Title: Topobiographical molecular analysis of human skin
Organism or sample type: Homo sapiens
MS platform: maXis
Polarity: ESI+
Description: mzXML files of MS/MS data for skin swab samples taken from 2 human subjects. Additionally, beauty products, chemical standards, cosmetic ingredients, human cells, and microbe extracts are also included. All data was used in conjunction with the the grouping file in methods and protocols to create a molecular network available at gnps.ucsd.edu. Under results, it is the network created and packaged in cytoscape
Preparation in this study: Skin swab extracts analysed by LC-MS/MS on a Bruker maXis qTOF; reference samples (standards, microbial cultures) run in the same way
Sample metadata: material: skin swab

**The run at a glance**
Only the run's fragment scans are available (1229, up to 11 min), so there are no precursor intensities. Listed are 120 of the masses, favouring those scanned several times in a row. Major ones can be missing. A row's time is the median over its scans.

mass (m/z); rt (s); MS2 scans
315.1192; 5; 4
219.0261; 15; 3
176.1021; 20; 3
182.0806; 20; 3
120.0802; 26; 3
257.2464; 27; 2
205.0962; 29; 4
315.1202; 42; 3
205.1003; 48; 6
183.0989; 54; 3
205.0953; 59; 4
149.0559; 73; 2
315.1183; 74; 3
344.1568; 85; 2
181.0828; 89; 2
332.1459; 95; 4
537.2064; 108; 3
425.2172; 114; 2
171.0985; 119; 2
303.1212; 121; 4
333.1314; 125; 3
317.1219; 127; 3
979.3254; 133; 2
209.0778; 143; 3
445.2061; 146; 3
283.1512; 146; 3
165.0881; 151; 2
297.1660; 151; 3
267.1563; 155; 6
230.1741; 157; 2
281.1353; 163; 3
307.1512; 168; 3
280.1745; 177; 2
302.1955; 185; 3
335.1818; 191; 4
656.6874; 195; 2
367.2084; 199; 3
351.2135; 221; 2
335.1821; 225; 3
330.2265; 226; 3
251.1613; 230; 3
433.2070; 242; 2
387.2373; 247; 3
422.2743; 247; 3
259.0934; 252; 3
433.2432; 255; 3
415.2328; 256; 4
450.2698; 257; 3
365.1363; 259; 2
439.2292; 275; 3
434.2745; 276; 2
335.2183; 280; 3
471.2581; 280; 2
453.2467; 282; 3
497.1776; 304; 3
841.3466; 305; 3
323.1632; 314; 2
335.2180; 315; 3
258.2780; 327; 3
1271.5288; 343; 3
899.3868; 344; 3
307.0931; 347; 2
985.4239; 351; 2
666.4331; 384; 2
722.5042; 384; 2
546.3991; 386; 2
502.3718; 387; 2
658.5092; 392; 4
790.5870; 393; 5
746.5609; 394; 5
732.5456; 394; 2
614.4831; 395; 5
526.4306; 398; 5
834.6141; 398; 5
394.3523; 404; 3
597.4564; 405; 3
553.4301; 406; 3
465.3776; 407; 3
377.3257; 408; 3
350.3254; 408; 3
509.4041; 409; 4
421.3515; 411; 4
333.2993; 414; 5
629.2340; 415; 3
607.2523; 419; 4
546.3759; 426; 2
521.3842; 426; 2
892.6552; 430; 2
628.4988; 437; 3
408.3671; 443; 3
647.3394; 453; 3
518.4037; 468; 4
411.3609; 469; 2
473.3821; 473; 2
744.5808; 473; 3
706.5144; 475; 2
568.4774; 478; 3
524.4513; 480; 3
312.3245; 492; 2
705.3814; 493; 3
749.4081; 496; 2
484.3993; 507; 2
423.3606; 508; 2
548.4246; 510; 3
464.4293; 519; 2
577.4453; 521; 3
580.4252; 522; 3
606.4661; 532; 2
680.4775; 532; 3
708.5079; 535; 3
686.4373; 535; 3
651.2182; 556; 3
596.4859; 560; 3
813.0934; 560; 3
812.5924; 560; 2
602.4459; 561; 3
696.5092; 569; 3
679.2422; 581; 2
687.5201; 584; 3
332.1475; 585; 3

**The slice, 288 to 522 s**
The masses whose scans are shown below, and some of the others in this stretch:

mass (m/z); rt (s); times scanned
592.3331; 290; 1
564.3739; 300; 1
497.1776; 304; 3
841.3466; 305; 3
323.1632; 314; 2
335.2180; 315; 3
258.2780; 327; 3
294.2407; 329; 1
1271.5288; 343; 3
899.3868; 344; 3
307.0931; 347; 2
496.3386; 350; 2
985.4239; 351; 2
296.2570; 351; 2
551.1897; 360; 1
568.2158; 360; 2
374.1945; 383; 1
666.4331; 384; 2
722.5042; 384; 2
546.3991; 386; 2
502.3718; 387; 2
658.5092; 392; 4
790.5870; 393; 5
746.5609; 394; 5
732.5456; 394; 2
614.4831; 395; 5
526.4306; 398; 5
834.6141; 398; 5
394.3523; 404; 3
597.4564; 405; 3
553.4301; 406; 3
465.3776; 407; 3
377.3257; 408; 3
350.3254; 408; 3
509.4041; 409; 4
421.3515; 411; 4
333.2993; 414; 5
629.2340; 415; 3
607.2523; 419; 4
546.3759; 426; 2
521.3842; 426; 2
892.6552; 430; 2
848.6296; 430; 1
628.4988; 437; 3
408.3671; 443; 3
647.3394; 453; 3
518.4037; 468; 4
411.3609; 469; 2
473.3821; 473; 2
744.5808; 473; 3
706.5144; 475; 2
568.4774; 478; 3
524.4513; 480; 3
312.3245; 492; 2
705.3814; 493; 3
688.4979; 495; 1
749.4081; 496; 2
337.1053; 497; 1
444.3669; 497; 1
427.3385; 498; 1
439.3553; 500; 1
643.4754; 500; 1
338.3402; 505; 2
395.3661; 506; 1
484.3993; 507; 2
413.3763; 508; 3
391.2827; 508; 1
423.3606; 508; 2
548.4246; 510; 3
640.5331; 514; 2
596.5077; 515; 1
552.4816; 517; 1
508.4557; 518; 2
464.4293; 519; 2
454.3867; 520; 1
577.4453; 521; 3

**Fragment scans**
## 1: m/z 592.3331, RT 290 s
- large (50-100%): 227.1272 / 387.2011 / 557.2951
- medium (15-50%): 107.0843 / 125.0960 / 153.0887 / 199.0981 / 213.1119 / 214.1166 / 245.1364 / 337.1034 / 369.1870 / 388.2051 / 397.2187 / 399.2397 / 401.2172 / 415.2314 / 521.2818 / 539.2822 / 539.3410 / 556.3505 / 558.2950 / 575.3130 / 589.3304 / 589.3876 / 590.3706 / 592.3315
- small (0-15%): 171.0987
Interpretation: Ion formula probably C28H50NO12+. Another ion of the same compound would help confirm this.
Peaks: 107.0843 C8H11+; 125.0960 C8H13O+; 153.0887 C9H13O2+; 171.0987 C9H15O3+; 213.1119 C11H17O4+; 227.1272 C12H19O4+; 245.1364 C12H21O5+; 369.1870 C19H29O7+; 387.2011 C19H31O8+; 397.2187 C21H33O7+; 399.2397 C21H35O7+; 401.2172 C20H33O8+; 415.2314 C21H35O8+; 539.2822 C28H43O10+; 557.2951 C28H45O11+; 592.3315 precursor

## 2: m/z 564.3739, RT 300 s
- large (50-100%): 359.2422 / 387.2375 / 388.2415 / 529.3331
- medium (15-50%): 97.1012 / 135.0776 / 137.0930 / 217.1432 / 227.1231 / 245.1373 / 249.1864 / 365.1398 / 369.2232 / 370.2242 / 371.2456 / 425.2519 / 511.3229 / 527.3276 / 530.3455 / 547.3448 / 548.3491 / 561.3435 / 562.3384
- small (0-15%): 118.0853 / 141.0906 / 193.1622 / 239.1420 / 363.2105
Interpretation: Ion formula probably C28H54NO10+.
Peaks: 97.1012 C7H13+; 141.0906 C8H13O2+; 217.1432 C11H21O4+; 239.1420 C17H19O+; 245.1373 C12H21O5+; 249.1864 C16H25O2+; 359.2422 C19H35O6+; 365.1398 C15H25O10+; 387.2375 C20H35O7+; 511.3229 C28H47O8+; 529.3331 C28H49O9+; 547.3448 C28H51O10+

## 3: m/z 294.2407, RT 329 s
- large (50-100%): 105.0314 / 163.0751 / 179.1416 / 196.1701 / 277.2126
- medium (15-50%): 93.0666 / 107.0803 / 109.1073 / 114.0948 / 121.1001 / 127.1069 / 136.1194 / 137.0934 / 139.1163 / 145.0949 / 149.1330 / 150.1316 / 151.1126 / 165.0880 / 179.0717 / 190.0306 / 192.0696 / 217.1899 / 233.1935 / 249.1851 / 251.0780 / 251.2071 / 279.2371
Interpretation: Ion formula probably C18H32NO2+.

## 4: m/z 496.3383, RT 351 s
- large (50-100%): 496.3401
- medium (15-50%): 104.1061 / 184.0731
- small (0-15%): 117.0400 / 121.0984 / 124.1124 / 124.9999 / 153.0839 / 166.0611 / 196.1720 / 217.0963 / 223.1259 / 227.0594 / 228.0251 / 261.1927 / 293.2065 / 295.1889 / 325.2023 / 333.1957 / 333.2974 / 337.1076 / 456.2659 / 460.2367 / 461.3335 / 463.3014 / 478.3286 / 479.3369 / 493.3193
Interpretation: Ion formula C24H51NO7P+; adduct and structure open.
Peaks: 104.1061 C5H14NO+; 124.1124 C8H14N+; 124.9999 C2H6O4P+; 166.0611 C5H13NO3P+; 217.0963 C10H18O3P+; 228.0251 C5H11NO7P+; 333.2974 C19H41O4+; 478.3286 C24H49NO6P+; 496.3401 precursor

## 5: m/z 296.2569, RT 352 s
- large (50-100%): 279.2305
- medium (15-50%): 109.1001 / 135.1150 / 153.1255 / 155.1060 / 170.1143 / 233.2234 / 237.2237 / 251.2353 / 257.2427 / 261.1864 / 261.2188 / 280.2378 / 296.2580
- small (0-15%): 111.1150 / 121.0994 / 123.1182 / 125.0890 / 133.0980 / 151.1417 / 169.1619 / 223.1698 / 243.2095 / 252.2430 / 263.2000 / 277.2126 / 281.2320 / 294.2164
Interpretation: Ion formula probably C18H34NO2+. This scan alone may not settle the call.
Peaks: 109.1001 C8H13+; 111.1150 C8H15+; 121.0994 C9H13+; 135.1150 C10H15+; 153.1255 C10H17O+; 155.1060 C9H15O2+; 223.1698 C14H23O2+; 233.2234 C17H29+; 243.2095 C18H27+; 251.2353 C17H31O+; 261.2188 C18H29O+; 279.2305 C18H31O2+; 296.2580 precursor

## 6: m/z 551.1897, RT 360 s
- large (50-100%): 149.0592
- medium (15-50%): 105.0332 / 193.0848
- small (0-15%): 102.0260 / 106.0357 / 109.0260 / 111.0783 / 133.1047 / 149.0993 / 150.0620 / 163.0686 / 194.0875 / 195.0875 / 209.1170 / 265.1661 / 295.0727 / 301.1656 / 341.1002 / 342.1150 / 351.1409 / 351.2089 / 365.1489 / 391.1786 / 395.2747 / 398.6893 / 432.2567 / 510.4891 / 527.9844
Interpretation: C30H31O10+; most likely C30H30O10 as [M+H]+. No structure assigned. Class: Benzene and substituted derivatives.
Peaks: 105.0332 C7H5O+; 149.0592 C9H9O2+; 193.0848 C11H13O3+; 341.1002 C19H17O6+
Chance of each structure for C30H30O10 [M+H]+: O=C(OCCOCCOC(=O)c1ccccc1C(=O)OCCOCCOC(=O)c1ccccc1)c1ccccc1 (in silico), p=0.22; none of these, p=0.78

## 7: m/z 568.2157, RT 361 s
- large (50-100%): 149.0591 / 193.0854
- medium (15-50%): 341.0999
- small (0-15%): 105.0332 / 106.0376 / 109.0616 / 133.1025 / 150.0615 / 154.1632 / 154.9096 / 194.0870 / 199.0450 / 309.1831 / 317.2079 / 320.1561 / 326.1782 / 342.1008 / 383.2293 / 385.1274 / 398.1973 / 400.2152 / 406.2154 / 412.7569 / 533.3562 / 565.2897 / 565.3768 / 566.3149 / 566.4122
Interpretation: Comes out with scan 6, and the two masses fit one molecule, C30H30O10, as [M+H]+ there and [M+NH4]+ here. The ion is then C30H34NO10+.
Peaks: 105.0332 C7H5O+; 149.0591 C9H9O2+; 193.0854 C11H13O3+; 199.0450 C5H11O8+; 309.1831 C21H25O2+; 317.2079 C20H29O3+; 341.0999 C19H17O6+; 385.1274 C21H21O7+; 398.1973 C23H28NO5+
Chance of each structure for C30H30O10 [M+NH4]+: O=C(OCCOCCOC(=O)c1ccc(C(=O)OCCOCCOC(=O)c2ccccc2)cc1)c1ccccc1 (in silico), p=0.13; O=C(OCCOCCOC(=O)c1ccccc1C(=O)OCCOCCOC(=O)c1ccccc1)c1ccccc1 (in silico), p=0.07; none of these, p=0.80

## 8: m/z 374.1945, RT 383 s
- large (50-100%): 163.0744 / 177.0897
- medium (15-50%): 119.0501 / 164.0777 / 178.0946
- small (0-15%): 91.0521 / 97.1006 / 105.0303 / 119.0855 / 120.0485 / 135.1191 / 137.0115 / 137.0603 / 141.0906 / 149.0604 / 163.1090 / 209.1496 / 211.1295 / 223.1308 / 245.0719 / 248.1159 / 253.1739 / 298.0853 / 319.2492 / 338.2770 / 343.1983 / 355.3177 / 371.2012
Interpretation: Ion formula C21H28NO5+; adduct and structure open. Another ion of the same compound would help confirm this.
Peaks: 91.0521 C7H7+; 97.1006 C7H13+; 119.0501 C8H7O+; 119.0855 C9H11+; 137.0603 C8H9O2+; 141.0906 C8H13O2+; 149.0604 C9H9O2+; 163.0744 C10H11O2+; 163.1090 C11H15O+; 177.0897 C11H13O2+; 211.1295 C12H19O3+; 223.1308 C13H19O3+

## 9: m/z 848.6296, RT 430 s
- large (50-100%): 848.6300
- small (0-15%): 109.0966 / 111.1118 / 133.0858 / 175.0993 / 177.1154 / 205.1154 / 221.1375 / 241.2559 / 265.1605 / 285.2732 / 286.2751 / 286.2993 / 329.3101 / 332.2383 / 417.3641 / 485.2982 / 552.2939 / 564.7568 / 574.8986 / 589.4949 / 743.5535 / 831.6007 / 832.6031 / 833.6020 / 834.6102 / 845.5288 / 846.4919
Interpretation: Ion formula C42H90NO15+; adduct and structure open. Class: Organooxygen compounds.
Peaks: 133.0858 C6H13O3+; 221.1375 C10H21O5+; 265.1605 C12H25O6+; 286.2751 C17H36NO2+; 743.5535 C38H79O13+; 831.6007 C42H87O15+; 832.6031 C41H86NO15+; 848.6300 precursor

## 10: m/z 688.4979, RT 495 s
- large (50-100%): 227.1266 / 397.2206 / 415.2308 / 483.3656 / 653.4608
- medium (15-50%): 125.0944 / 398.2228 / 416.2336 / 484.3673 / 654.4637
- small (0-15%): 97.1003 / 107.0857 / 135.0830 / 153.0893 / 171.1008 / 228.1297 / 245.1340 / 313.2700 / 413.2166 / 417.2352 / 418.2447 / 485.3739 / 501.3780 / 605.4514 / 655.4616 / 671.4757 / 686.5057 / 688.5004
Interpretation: Ion formula probably C37H70NO10+.
Peaks: 97.1003 C7H13+; 125.0944 C8H13O+; 153.0893 C9H13O2+; 171.1008 C9H15O3+; 227.1266 C12H19O4+; 245.1340 C19H17+; 313.2700 C19H37O3+; 415.2308 C21H35O8+; 483.3656 C28H51O6+; 501.3780 C28H53O7+; 653.4608 C37H65O9+; 671.4757 C37H67O10+; 688.5004 precursor

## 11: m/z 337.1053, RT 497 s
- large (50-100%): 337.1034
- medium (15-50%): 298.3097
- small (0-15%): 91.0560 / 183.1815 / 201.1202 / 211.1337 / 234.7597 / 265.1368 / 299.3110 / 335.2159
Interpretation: Ion formula probably C18H18NaO5+. Another ion of the same compound would help confirm this.

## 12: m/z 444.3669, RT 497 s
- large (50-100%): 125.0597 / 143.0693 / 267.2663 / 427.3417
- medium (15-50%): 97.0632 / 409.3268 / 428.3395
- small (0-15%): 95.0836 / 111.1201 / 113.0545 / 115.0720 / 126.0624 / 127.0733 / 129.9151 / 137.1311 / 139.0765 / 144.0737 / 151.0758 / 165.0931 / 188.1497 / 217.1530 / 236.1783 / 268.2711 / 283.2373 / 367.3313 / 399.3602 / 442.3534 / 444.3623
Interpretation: Ion formula C25H50NO5+; adduct and structure open. Class: Fatty Acyls.
Peaks: 95.0836 C7H11+; 97.0632 C6H9O+; 125.0597 C7H9O2+; 127.0733 C7H11O2+; 137.1311 C10H17+; 139.0765 C8H11O2+; 143.0693 C7H11O3+; 151.0758 C9H11O2+; 267.2663 C18H35O+; 409.3268 C25H45O4+; 427.3417 C25H47O5+; 428.3395 C24H46NO5+; 444.3623 precursor

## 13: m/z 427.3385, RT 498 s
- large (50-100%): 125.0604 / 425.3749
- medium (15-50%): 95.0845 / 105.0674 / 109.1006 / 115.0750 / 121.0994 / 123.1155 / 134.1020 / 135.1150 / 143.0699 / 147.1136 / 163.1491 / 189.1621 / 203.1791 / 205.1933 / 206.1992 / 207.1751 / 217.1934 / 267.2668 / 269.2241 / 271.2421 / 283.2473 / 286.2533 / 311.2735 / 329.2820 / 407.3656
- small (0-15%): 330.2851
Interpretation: Ion formula probably C25H47O5+. Another ion of the same compound would help confirm this.
Peaks: 95.0845 C7H11+; 105.0674 C8H9+; 109.1006 C8H13+; 115.0750 C6H11O2+; 121.0994 C9H13+; 123.1155 C9H15+; 125.0604 C7H9O2+; 135.1150 C10H15+; 143.0699 C7H11O3+; 163.1491 C12H19+; 189.1621 C14H21+; 203.1791 C15H23+; 205.1933 C15H25+; 207.1751 C14H23O+; 217.1934 C16H25+; 267.2668 C18H35O+; 311.2735 C23H35+; 329.2820 C23H37O+

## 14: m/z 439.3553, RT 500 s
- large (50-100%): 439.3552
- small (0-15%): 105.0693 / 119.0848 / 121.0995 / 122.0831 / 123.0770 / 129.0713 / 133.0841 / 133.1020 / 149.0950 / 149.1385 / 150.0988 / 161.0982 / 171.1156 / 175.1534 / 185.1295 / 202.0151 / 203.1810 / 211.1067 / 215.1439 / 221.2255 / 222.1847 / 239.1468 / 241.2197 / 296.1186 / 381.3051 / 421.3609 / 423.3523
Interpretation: Ion formula probably C30H47O2+. This scan alone may not settle the call.

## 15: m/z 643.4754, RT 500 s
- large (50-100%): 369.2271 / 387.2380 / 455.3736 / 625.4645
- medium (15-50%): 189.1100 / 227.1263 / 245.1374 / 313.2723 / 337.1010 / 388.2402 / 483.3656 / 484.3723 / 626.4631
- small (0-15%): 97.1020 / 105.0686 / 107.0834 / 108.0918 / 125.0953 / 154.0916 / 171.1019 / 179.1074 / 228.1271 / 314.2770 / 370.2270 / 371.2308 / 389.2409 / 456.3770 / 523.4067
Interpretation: Ion formula probably C36H67O9+.
Peaks: 97.1020 C7H13+; 105.0686 C8H9+; 107.0834 C8H11+; 125.0953 C8H13O+; 171.1019 C9H15O3+; 179.1074 C11H15O2+; 189.1100 C9H17O4+; 227.1263 C12H19O4+; 245.1374 C12H21O5+; 313.2723 C19H37O3+; 369.2271 C20H33O6+; 387.2380 C20H35O7+; 455.3736 C27H51O5+; 483.3656 C28H51O6+; 523.4067 C35H55O3+; 625.4645 C36H65O8+

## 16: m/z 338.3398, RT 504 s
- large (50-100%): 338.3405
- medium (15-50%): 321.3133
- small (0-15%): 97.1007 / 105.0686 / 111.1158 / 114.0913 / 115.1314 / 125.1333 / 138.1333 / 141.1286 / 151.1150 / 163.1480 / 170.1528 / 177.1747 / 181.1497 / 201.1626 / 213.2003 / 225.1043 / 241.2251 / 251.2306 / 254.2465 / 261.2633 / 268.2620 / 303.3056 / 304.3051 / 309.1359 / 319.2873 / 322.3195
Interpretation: Likely the lipid FA 22:1 amide (C22H43NO, [M+H]+).
Peaks: 97.1007 C7H13+; 105.0686 C8H9+; 111.1158 C8H15+; 114.0913 C6H12NO+; 125.1333 C9H17+; 163.1480 C12H19+; 170.1528 C10H20NO+; 254.2465 C16H32NO+; 268.2620 C17H34NO+; 303.3056 C22H39+; 321.3133 C22H41O+; 338.3405 precursor

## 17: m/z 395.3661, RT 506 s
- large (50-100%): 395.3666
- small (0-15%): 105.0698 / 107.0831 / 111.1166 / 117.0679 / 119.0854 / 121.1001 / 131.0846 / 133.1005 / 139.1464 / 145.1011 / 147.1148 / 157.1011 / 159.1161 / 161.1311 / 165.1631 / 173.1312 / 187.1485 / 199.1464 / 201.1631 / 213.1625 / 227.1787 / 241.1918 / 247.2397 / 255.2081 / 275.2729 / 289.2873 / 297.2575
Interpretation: Ion formula probably C29H47+. Class: Steroids and steroid derivatives.
Peaks: 105.0698 C8H9+; 107.0831 C8H11+; 111.1166 C8H15+; 117.0679 C9H9+; 119.0854 C9H11+; 121.1001 C9H13+; 131.0846 C10H11+; 133.1005 C10H13+; 139.1464 C10H19+; 145.1011 C11H13+; 147.1148 C11H15+; 157.1011 C12H13+; 159.1161 C12H15+; 161.1311 C12H17+; 165.1631 C12H21+; 173.1312 C13H17+; 187.1485 C14H19+; 199.1464 C15H19+; 201.1631 C15H21+; 213.1625 C16H21+; 227.1787 C17H23+; 241.1918 C18H25+; 247.2397 C18H31+; 255.2081 C19H27+; 275.2729 C20H35+; 289.2873 C21H37+; 297.2575 C22H33+; 395.3666 precursor
Chance of each structure: Ikshusterol, CCC(CCC(C)C1CCC2C3C(O)C=C4CC(O)CCC4(C)C3CCC12C)C(C)C as [M+H-2H2O]+, p=0.19; Stigmast-4-ene-3,6-diol, CCC(CCC(C)C1CCC2C3CC(O)C4=CC(O)CCC4(C)C3CCC12C)C(C)C as [M+H-2H2O]+, p=0.04; CCC(CCC(C)C1CCC2C3C=CC4=CC=CCC4(C)C3CCC12C)C(C)C as [M+H]+, p=0.04; none of these, p=0.73

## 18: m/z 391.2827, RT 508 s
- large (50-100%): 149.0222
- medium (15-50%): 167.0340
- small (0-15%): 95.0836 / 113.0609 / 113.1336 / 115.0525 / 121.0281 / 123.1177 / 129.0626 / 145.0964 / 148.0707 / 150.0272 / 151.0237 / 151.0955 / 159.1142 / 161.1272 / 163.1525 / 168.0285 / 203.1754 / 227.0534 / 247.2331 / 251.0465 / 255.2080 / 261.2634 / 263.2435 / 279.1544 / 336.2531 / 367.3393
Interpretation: C24H39O4+; most likely C24H38O4 as [M+H]+. No structure assigned. Class: Benzene and substituted derivatives.
Peaks: 121.0281 C7H5O2+; 149.0222 C8H5O3+; 159.1142 C12H15+; 167.0340 C8H7O4+; 255.2080 C19H27+

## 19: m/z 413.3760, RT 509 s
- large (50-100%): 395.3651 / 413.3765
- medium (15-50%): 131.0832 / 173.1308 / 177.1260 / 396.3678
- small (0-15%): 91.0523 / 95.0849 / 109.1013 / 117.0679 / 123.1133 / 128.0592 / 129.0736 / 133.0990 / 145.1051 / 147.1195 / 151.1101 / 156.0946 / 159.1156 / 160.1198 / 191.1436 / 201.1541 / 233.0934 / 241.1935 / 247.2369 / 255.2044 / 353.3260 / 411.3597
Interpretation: Ion formula probably C29H49O+.
Peaks: 91.0523 C7H7+; 95.0849 C7H11+; 109.1013 C8H13+; 117.0679 C9H9+; 131.0832 C10H11+; 133.0990 C10H13+; 151.1101 C10H15O+; 159.1156 C12H15+; 173.1308 C13H17+; 177.1260 C12H17O+; 191.1436 C13H19O+; 241.1935 C18H25+; 395.3651 C29H47+; 413.3765 precursor

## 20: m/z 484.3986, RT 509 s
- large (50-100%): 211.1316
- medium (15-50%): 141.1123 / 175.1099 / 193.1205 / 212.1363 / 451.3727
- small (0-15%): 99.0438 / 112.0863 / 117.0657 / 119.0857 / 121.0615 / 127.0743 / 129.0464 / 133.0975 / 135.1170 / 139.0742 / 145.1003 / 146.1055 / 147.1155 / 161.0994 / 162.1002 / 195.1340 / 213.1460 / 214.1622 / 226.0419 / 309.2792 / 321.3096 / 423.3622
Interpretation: Ion formula probably C28H54NO5+. This scan alone may not settle the call.
Peaks: 99.0438 C5H7O2+; 119.0857 C9H11+; 127.0743 C7H11O2+; 135.1170 C10H15+; 139.0742 C8H11O2+; 145.1003 C11H13+; 147.1155 C11H15+; 175.1099 C12H15O+; 193.1205 C12H17O2+; 211.1316 C12H19O3+; 213.1460 C12H21O3+; 309.2792 C20H37O2+; 321.3096 C22H41O+

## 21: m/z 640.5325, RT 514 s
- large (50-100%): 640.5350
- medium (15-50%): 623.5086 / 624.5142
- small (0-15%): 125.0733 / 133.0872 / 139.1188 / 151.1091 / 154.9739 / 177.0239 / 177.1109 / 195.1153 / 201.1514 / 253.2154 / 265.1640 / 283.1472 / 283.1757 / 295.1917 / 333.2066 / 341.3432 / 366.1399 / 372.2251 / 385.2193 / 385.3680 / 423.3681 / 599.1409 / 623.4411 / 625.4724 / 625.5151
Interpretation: Ion formula probably C34H74NO9+. This scan alone may not settle the call.

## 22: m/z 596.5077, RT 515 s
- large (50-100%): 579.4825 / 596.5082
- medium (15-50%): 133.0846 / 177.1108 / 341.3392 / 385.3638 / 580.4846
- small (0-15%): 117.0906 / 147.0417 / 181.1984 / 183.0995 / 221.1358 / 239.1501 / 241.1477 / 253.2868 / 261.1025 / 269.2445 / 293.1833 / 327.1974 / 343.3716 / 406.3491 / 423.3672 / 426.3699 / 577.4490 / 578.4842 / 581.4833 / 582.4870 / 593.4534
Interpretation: C32H70NO8+; most likely C32H66O8 as [M+NH4]+. No structure assigned. Class: Organooxygen compounds. This scan alone may not settle the call.
Peaks: 117.0906 C6H13O2+; 147.0417 C9H7O2+; 183.0995 C10H15O3+; 253.2868 C18H37+; 269.2445 C17H33O2+; 406.3491 C22H48NO5+; 579.4825 C32H67O8+; 596.5082 precursor
Chance of each structure for C32H66O8 [M+NH4]+: CCCCCCCCCCCCCCCCCCOCCOCCOCCOCCOCCOCCOCCO, p=0.38; none of these, p=0.62

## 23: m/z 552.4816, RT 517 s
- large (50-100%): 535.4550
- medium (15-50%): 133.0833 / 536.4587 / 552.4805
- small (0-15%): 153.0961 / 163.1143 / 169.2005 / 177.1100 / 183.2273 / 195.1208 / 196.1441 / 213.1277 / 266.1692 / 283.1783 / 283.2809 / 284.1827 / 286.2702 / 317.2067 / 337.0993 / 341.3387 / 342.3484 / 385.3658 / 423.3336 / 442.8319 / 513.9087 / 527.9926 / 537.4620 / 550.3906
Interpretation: C30H66NO7+; most likely C30H62O7 as [M+NH4]+. No structure assigned. Class: Organooxygen compounds. This scan alone may not settle the call.
Peaks: 195.1208 C8H19O5+; 286.2702 C17H36NO2+; 423.3336 C22H47O7+; 535.4550 C30H63O7+; 552.4805 precursor
Chance of each structure for C30H62O7 [M+NH4]+: CCCCCCCCCCCCCCCCCCOCCOCCOCCOCCOCCOCCO, p=0.39; none of these, p=0.61

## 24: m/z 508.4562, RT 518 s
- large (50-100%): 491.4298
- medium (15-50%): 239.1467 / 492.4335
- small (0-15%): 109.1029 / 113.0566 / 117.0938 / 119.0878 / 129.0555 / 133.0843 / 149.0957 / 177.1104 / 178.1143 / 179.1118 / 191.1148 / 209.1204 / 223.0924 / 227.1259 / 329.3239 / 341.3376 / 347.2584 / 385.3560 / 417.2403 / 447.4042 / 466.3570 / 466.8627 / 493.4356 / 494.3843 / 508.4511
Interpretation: Tentatively 2-[2-[2-[2-(2-octadecoxyethoxy)ethoxy]ethoxy]ethoxy]ethanol, CCCCCCCCCCCCCCCCCCOCCOCCOCCOCCOCCO or a related isomer (C28H58O6, [M+NH4]+). Class: Organooxygen compounds. This scan alone may not settle the call.
Peaks: 129.0555 C6H9O3+; 149.0957 C10H13O+; 239.1467 C10H23O6+; 447.4042 C26H55O5+; 491.4298 C28H59O6+; 508.4511 precursor
Chance of each structure for C28H58O6 [M+NH4]+: 2-[2-[2-[2-(2-octadecoxyethoxy)ethoxy]ethoxy]ethoxy]ethanol, CCCCCCCCCCCCCCCCCCOCCOCCOCCOCCOCCO, p=0.40; none of these, p=0.60

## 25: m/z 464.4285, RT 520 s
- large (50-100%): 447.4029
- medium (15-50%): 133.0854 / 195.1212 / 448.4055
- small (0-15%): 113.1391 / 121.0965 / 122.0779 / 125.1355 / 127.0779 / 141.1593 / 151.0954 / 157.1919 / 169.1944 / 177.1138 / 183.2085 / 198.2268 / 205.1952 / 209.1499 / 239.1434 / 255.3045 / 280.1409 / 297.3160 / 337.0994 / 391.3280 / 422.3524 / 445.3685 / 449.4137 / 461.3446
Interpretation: Tentatively 2-[2-[2-(2-octadecoxyethoxy)ethoxy]ethoxy]ethanol, CCCCCCCCCCCCCCCCCCOCCOCCOCCOCCO or a related isomer (C26H54O5, [M+NH4]+).
Peaks: 151.0954 C6H15O4+; 169.1944 C12H25+; 183.2085 C13H27+; 195.1212 C8H19O5+; 205.1952 C15H25+; 255.3045 C18H39+; 447.4029 C26H55O5+

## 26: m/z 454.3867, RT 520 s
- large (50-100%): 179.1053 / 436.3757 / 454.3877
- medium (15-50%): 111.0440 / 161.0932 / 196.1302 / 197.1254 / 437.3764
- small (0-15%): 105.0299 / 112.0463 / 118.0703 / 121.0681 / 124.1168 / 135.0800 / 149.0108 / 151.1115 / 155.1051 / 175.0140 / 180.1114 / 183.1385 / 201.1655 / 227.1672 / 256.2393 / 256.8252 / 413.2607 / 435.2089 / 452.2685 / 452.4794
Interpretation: Ion formula probably C27H52NO4+. This scan alone may not settle the call.
Peaks: 111.0440 C6H7O2+; 135.0800 C9H11O+; 151.1115 C10H15O+; 155.1051 C9H15O2+; 179.1053 C11H15O2+; 183.1385 C11H19O2+; 196.1302 C11H18NO2+; 436.3757 C27H50NO3+; 454.3877 precursor

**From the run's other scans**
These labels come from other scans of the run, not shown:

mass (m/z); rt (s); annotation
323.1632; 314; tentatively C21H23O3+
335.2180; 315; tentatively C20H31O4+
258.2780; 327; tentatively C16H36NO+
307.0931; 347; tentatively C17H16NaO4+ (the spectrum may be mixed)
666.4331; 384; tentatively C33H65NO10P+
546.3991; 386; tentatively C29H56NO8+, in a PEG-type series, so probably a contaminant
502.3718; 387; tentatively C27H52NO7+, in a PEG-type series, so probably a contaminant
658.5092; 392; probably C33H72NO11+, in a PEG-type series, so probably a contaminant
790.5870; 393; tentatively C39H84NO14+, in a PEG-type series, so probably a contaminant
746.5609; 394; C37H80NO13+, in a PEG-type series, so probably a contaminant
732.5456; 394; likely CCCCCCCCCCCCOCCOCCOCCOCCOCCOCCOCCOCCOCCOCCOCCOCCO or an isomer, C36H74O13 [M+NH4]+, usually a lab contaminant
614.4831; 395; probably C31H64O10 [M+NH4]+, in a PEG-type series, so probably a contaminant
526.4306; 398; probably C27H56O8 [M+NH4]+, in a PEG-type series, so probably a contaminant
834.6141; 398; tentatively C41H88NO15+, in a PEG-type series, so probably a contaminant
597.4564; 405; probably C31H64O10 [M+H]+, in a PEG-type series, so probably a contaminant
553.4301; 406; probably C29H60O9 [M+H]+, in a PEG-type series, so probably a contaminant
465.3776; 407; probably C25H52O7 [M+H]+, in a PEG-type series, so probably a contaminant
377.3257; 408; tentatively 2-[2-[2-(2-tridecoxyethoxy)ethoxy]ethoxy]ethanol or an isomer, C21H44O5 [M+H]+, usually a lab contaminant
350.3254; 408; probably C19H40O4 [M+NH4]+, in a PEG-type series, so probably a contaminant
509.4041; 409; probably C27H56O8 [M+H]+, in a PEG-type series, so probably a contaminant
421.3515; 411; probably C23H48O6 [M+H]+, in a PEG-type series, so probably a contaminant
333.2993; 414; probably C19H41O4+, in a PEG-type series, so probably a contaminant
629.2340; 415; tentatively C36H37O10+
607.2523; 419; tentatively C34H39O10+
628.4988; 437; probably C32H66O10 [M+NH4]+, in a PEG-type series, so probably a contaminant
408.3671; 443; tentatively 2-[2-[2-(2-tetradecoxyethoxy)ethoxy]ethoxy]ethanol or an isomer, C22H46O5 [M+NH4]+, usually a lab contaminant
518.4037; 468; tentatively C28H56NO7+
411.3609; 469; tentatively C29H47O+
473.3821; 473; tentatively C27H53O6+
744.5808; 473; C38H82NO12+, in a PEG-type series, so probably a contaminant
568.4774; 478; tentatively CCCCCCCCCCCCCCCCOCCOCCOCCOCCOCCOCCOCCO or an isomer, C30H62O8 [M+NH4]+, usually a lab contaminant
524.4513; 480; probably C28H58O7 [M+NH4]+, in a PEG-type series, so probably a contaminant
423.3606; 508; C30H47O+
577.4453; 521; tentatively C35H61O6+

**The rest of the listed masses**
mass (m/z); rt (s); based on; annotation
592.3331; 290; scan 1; tentatively C28H50NO12+
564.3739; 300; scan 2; tentatively C28H54NO10+
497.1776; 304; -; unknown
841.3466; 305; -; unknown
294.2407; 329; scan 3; tentatively C18H32NO2+
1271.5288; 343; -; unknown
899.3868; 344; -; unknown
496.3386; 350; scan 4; C24H51NO7P+
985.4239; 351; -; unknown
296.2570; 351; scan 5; tentatively C18H34NO2+
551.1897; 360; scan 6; probably C30H30O10 [M+H]+
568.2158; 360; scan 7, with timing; probably [M+NH4]+ of the molecule that gives 551.1897 (C30H30O10)
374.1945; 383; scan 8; probably C21H28NO5+
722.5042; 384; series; probably a PEG-type polymer or detergent, in a series 44.026 Da apart in neutral mass
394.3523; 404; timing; probably [M+NH4]+ of the molecule that gives 377.3257 (C21H44O5), usually a lab contaminant
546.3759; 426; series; probably a PEG-type polymer or detergent, in a series 44.026 Da apart in neutral mass
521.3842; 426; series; probably a PEG-type polymer or detergent, in a series 44.026 Da apart in neutral mass
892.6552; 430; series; probably a PEG-type polymer or detergent, in a series 44.026 Da apart in neutral mass
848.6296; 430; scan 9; C42H90NO15+, in a PEG-type series, so probably a contaminant
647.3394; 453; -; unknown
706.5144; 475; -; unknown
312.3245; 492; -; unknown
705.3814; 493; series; probably a PEG-type polymer or detergent, in a series 44.026 Da apart in neutral mass
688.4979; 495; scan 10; tentatively C37H70NO10+
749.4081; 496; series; probably a PEG-type polymer or detergent, in a series 44.026 Da apart in neutral mass
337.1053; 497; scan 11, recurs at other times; tentatively C18H18NaO5+ (perhaps background, or a peak's tail)
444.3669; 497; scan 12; C25H50NO5+
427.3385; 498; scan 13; tentatively C25H47O5+
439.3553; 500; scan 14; tentatively C30H47O2+
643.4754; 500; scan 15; tentatively C36H67O9+
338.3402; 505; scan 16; likely FA 22:1 amide, C22H43NO [M+H]+, usually a lab contaminant
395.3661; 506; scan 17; tentatively C29H47+
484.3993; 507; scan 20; tentatively C28H54NO5+
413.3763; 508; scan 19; tentatively C29H49O+
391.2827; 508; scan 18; probably C24H38O4 [M+H]+
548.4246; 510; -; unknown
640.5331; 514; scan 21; tentatively C34H74NO9+, in a PEG-type series, so probably a contaminant
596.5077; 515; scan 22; probably C32H66O8 [M+NH4]+, in a PEG-type series, so probably a contaminant
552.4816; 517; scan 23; probably C30H62O7 [M+NH4]+, in a PEG-type series, so probably a contaminant
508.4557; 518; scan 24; tentatively 2-[2-[2-[2-(2-octadecoxyethoxy)ethoxy]ethoxy]ethoxy]ethanol or an isomer, C28H58O6 [M+NH4]+, usually a lab contaminant
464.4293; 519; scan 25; tentatively 2-[2-[2-(2-octadecoxyethoxy)ethoxy]ethoxy]ethanol or an isomer, C26H54O5 [M+NH4]+, usually a lab contaminant
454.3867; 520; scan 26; tentatively C27H52NO4+

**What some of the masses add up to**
- At 360 s, 2 masses probably come from one molecule, C30H30O10: 551.1897 [M+H]+ and 568.2158 [M+NH4]+.
- At 408 s, 2 masses probably come from one molecule, tentatively 2-[2-[2-(2-tridecoxyethoxy)ethoxy]ethoxy]ethanol or an isomer (C21H44O5), usually a lab contaminant: 377.3257 [M+H]+ and 394.3523 [M+NH4]+.